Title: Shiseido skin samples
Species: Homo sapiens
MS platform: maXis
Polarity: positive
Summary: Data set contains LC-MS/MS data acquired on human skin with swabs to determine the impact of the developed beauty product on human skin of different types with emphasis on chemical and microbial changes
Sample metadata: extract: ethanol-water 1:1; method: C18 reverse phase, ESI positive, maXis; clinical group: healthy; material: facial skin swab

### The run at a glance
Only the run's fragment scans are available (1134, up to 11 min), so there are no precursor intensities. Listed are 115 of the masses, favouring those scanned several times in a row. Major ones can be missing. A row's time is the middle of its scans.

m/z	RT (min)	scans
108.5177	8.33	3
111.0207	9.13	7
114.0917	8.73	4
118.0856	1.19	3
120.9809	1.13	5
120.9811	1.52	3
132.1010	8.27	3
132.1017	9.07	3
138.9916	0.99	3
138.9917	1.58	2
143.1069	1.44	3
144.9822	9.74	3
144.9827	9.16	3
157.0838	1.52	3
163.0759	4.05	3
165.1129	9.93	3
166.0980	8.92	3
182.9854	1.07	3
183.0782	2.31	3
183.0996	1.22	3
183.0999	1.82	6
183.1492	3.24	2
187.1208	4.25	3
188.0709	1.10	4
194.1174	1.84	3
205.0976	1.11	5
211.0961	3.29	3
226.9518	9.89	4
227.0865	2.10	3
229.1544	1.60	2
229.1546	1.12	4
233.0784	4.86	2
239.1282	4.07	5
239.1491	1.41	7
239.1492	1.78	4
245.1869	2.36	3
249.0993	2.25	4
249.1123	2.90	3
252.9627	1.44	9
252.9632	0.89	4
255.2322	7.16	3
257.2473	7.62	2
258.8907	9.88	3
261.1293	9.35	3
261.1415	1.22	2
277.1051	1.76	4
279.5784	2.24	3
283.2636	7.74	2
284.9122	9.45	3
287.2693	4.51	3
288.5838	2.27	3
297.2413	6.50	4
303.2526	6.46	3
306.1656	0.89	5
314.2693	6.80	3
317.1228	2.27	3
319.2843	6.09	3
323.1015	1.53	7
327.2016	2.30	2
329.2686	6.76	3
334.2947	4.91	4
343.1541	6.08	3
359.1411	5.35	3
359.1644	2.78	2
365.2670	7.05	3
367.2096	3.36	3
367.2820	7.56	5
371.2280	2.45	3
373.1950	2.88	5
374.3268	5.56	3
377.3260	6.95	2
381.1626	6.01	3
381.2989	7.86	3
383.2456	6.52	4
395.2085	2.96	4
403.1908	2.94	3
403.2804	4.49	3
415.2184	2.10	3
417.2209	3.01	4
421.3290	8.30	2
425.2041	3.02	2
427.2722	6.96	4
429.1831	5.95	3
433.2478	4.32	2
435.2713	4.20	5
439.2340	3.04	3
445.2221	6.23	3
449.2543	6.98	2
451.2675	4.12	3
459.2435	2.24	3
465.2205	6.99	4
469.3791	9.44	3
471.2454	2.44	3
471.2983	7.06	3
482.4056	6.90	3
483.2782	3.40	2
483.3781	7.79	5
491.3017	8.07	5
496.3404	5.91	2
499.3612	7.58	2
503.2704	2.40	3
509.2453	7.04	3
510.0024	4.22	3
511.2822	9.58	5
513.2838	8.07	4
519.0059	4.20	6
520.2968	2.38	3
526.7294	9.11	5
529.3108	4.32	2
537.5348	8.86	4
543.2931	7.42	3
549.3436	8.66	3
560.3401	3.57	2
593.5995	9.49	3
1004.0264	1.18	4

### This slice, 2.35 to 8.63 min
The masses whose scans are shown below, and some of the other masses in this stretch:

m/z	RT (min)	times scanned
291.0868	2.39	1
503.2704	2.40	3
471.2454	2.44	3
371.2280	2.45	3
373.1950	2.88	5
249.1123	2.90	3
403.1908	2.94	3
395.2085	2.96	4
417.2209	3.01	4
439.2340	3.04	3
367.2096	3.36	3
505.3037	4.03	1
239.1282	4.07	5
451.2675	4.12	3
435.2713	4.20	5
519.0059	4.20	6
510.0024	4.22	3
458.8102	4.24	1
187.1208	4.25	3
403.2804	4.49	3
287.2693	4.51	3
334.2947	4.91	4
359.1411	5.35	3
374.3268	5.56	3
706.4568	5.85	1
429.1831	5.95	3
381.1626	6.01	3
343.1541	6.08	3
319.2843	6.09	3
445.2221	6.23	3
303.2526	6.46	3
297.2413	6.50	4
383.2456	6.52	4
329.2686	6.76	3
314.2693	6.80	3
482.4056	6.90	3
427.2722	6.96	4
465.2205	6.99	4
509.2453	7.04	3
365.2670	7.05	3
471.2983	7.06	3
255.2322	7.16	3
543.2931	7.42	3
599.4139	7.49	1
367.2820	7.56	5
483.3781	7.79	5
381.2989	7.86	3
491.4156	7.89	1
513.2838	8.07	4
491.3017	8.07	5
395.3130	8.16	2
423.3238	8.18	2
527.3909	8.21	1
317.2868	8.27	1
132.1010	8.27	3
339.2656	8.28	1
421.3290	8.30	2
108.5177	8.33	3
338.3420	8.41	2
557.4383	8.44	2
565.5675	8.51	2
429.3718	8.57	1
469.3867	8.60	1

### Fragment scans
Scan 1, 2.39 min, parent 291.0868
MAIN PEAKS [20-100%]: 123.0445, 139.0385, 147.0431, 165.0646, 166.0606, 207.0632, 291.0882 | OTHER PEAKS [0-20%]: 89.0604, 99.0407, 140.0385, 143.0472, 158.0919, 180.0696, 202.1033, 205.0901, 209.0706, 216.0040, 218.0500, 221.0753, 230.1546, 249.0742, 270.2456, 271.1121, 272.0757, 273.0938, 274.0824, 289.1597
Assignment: Peaks explained: 207.0632 C11H11O4+, 147.0431 C9H7O2+, 139.0385 C7H7O3+, 123.0445 C7H7O2+. Tentatively epicatechin, Oc1cc(O)c2c(c1)OC(c1ccc(O)c(O)c1)C(O)C2 or a related isomer (C15H14O6, [M+H]+). Estimated probability 0.56. Likely class: Flavonoids.
Candidates for C15H14O6 [M+H]+, with the chance of each: epicatechin, Oc1cc(O)c2c(c1)OC(c1ccc(O)c(O)c1)C(O)C2: 0.26; Oc1cc(C2Oc3cccc(O)c3CC2O)cc(O)c1O: 0.04; O=C1C=CC(C2Oc3cc(O)cc(O)c3CC2O)CC1=O: 0.04; not listed: 0.66

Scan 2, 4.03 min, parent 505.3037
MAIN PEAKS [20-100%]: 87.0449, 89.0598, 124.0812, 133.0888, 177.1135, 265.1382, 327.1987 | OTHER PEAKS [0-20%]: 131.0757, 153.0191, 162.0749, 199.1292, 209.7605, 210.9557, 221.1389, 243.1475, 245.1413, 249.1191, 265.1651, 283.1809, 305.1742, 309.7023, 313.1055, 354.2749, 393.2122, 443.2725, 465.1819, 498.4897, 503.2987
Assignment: By mass alone: 89.0598 C4H9O2+, 87.0449 C4H7O2+. Possible markers: 89.0598 (polyethylene glycol unit).

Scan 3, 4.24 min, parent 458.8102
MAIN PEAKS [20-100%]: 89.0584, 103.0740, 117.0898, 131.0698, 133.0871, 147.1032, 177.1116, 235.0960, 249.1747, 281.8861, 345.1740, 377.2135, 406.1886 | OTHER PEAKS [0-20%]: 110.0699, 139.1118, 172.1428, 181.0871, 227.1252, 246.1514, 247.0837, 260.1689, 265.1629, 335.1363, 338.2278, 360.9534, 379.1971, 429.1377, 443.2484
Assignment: By mass alone: 172.1428 C8H18N3O+, 89.0584 C4H9O2+. Possible markers: 89.0584 (polyethylene glycol unit).

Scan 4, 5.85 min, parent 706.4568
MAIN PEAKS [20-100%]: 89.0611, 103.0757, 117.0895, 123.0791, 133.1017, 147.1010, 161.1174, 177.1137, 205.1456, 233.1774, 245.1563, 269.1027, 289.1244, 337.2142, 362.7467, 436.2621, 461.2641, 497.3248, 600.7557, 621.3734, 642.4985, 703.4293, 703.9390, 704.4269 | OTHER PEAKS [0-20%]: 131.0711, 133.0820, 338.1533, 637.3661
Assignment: By mass alone: 89.0611 C4H9O2+. Possible markers: 89.0611 (polyethylene glycol unit). Formula candidates: C39H64NO10+ 0.11; C36H68NO10S+ 0.08.

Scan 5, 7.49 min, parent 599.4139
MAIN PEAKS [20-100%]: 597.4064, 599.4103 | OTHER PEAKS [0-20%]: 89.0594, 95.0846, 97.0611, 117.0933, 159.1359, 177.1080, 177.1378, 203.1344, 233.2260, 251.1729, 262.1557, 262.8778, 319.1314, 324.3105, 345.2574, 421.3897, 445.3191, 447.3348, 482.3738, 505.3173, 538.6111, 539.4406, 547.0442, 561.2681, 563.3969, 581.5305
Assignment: Neutral losses: 2 H2O to 563.3969. By mass alone: 89.0594 C4H9O2+. Possible markers: 89.0594 (polyethylene glycol unit).

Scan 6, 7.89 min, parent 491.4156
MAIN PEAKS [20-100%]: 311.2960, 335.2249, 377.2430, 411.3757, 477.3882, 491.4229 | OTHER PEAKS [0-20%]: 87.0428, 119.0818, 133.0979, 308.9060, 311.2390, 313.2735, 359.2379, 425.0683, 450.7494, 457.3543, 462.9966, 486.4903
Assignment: Ion formula C28H56N2NaO3+; adduct and structure open. Another ion of the same compound would help confirm this.

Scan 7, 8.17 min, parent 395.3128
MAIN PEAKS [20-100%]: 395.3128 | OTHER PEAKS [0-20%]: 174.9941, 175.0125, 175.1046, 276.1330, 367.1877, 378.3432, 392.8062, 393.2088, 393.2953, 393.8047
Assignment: Best ion formula, uncertain: C24H43O4+. A better scan would help confirm this.

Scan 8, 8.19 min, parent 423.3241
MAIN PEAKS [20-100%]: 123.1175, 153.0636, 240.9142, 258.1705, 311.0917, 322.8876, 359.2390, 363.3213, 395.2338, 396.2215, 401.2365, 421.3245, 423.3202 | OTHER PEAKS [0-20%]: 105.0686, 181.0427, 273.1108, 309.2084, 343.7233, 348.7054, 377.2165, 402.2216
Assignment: Best ion formula, uncertain: C27H44NaO2+. Another ion of the same compound would help confirm this. Much of the strong signal is not assigned to this ion.

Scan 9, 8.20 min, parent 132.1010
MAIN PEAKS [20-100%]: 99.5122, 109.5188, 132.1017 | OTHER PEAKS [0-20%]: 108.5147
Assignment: Best ion formula, uncertain: C6H14NO2+. A better scan would help confirm this. Much of the strong signal is not assigned to this ion.

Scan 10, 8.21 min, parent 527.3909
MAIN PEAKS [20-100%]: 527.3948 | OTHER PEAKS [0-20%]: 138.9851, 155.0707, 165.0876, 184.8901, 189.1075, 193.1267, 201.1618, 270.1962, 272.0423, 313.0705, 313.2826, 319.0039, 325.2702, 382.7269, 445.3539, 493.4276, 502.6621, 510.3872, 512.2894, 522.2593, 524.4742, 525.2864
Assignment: Ion formula C28H56NaO7+; adduct and structure open. Another ion of the same compound would help confirm this.

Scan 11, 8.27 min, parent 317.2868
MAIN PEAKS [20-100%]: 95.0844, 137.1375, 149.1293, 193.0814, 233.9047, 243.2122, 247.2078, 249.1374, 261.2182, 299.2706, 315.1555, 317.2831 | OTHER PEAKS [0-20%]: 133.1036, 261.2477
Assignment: Best ion formula, uncertain: C22H37O+. A better scan would help confirm this.

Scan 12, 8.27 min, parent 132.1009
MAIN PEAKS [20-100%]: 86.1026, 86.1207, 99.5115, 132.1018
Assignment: Ion formula C6H14NO2+; adduct and structure open. A better scan would help confirm this.

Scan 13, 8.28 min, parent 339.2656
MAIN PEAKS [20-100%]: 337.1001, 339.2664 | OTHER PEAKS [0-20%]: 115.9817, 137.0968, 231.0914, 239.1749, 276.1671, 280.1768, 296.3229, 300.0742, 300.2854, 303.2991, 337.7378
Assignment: Best ion formula, uncertain: C22H36NaO+. Another ion of the same compound would help confirm this.

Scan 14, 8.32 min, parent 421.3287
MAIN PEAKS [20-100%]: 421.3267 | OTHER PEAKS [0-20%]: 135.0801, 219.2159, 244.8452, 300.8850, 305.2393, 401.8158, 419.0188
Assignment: Best ion formula, uncertain: C24H46NaO4+. Another ion of the same compound would help confirm this.

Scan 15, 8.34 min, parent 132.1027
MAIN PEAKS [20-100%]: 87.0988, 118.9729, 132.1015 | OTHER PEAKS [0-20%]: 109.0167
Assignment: Best ion formula, uncertain: C6H14NO2+.

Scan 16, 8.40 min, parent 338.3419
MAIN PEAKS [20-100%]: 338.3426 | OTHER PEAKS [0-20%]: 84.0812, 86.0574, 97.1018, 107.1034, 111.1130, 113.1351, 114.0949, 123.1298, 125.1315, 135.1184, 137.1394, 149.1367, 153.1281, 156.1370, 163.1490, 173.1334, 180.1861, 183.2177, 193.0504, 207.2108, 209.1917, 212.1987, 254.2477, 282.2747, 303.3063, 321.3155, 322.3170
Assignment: Neutral losses: NH3 to 321.3155, H2O + NH3 to 303.3063. Likely the lipid FA 22:1 amide (C22H43NO, [M+H]+). Estimated probability 0.76.

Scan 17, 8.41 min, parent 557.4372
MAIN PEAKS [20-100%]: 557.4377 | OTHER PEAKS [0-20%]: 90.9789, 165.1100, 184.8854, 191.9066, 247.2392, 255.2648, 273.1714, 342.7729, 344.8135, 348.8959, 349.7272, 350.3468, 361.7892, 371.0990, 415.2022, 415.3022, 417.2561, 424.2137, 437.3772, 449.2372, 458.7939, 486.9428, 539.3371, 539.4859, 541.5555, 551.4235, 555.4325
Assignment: Best ion formula, uncertain: C30H62NaO7+. Another ion of the same compound would help confirm this.

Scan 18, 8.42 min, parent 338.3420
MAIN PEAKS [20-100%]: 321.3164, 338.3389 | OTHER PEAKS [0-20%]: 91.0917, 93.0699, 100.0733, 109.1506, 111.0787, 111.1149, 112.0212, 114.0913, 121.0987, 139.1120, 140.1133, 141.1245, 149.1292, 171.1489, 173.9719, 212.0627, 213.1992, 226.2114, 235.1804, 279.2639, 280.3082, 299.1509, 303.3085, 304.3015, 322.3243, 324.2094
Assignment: Neutral losses: NH3 to 321.3164. Assigned product ions: 321.3164 C22H41O+, 303.3085 C22H39+, 139.1120 C9H15O+, 114.0913 C6H12NO+, 111.0787 C7H11O+, 93.0699 C7H9+. A weak lead: FA 22:1 amide, C22H43NO, [M+H]+.

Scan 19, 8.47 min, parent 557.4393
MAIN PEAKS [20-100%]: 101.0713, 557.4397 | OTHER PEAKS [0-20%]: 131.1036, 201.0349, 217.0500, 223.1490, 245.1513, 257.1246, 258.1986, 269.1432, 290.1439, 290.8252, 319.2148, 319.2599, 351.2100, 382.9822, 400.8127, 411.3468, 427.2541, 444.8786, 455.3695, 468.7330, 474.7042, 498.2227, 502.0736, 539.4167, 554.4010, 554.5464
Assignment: Best ion formula, uncertain: C30H62NaO7+. Another ion of the same compound would help confirm this.

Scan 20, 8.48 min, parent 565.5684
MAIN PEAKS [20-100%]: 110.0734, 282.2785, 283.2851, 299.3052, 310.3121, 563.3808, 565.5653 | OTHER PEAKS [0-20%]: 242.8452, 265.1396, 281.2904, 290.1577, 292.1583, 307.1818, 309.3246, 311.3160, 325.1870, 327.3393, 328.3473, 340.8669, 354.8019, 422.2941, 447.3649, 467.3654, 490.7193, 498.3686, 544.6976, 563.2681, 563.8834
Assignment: Assigned product ions: 327.3393 C20H43N2O+, 310.3121 C20H40NO+, 309.3246 C20H41N2+, 299.3052 C18H39N2O+, 282.2785 C18H36NO+. Best ion formula, uncertain: C36H73N2O2+. Estimated probability 0.58.
Candidates for C36H72N2O2 [M+H]+, with the chance of each: N-[2-(hexadecanoylamino)ethyl]octadecanamide, CCCCCCCCCCCCCCCCCC(=O)NCCNC(=O)CCCCCCCCCCCCCCC: 0.33; N-[4-(hexadecanoylamino)butyl]hexadecanamide, CCCCCCCCCCCCCCCC(=O)NCCCCNC(=O)CCCCCCCCCCCCCCC: 0.09; not listed: 0.58

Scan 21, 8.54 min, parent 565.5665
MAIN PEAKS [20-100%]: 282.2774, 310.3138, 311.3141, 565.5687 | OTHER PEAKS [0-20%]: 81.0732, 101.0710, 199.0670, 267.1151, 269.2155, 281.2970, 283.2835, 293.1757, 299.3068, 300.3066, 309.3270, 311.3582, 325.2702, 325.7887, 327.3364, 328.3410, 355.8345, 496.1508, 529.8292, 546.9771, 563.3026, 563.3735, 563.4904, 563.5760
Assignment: Peaks explained: 327.3364 C20H43N2O+, 310.3138 C20H40NO+, 282.2774 C18H36NO+, 281.2970 C18H37N2+. [M+H]+ of C36H72N2O2; probably N-[2-(hexadecanoylamino)ethyl]octadecanamide, CCCCCCCCCCCCCCCCCC(=O)NCCNC(=O)CCCCCCCCCCCCCCC or a near isomer. Estimated probability 0.71.

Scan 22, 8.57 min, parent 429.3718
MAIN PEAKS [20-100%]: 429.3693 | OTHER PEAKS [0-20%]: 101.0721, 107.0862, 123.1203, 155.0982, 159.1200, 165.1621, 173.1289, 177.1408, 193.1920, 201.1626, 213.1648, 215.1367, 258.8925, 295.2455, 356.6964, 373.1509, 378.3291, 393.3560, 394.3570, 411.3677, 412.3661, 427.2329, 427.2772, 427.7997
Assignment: Best ion formula, uncertain: C29H49O2+. A better scan would help confirm this.

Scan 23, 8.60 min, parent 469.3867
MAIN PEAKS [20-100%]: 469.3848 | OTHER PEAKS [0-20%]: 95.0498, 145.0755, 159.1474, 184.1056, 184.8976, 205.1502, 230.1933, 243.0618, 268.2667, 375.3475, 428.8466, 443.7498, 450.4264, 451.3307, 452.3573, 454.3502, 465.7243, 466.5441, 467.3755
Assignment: Best ion formula, uncertain: C26H54NaO5+. Another ion of the same compound would help confirm this.

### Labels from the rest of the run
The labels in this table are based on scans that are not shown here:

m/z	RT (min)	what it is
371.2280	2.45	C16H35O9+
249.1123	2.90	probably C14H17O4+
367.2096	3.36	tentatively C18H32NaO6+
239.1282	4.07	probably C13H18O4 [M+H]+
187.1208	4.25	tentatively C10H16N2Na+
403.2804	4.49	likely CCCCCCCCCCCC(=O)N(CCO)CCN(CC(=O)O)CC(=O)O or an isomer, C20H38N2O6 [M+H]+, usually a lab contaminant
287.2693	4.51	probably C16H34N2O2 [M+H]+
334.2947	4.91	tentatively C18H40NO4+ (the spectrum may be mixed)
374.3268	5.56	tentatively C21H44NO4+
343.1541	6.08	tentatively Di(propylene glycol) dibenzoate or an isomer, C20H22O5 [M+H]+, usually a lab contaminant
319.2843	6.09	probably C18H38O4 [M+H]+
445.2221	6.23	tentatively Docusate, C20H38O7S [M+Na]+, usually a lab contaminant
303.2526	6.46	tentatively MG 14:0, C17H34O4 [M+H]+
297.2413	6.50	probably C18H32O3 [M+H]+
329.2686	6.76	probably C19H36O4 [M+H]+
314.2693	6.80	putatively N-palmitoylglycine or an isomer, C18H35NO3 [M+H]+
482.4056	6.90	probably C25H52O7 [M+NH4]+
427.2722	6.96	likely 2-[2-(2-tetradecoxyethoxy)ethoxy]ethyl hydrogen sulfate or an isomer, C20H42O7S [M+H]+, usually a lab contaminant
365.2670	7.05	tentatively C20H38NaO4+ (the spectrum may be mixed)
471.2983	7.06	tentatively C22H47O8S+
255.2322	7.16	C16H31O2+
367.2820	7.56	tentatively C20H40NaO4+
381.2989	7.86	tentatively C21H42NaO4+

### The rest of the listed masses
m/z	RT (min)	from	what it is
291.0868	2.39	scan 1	tentatively epicatechin or an isomer, C15H14O6 [M+H]+
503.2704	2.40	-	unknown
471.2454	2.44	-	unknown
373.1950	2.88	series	probably a PEG-type polymer or detergent, one of a series with steps of C2H4O
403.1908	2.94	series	probably a PEG-type polymer or detergent, one of a series with steps of C2H4O
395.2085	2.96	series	probably a PEG-type polymer or detergent, one of a series with steps of C2H4O
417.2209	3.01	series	probably a PEG-type polymer or detergent, one of a series with steps of C2H4O
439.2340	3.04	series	probably a PEG-type polymer or detergent, one of a series with steps of C2H4O
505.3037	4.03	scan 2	unknown
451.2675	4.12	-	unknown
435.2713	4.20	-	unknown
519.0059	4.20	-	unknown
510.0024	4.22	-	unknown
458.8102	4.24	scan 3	unknown
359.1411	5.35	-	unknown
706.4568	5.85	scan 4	unknown
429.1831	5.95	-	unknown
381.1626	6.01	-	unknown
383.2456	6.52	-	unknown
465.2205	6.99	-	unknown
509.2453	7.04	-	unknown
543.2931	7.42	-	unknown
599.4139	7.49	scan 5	unknown
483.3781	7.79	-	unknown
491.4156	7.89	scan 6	probably C28H56N2NaO3+
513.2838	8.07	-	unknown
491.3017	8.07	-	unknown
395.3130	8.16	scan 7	tentatively C24H43O4+
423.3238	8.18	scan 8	tentatively C27H44NaO2+ (the spectrum may be mixed)
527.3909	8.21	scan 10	probably C28H56NaO7+
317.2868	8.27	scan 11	tentatively C22H37O+
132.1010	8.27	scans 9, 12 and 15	tentatively C6H14NO2+ (the spectrum may be mixed)
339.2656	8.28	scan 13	tentatively C22H36NaO+
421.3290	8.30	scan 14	tentatively C24H46NaO4+
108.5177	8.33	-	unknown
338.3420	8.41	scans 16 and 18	likely FA 22:1 amide, C22H43NO [M+H]+, usually a lab contaminant
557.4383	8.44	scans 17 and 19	tentatively C30H62NaO7+
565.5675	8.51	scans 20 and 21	likely N-[2-(hexadecanoylamino)ethyl]octadecanamide or an isomer, C36H72N2O2 [M+H]+, usually a lab contaminant
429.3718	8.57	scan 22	tentatively C29H49O2+
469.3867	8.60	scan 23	tentatively C26H54NaO5+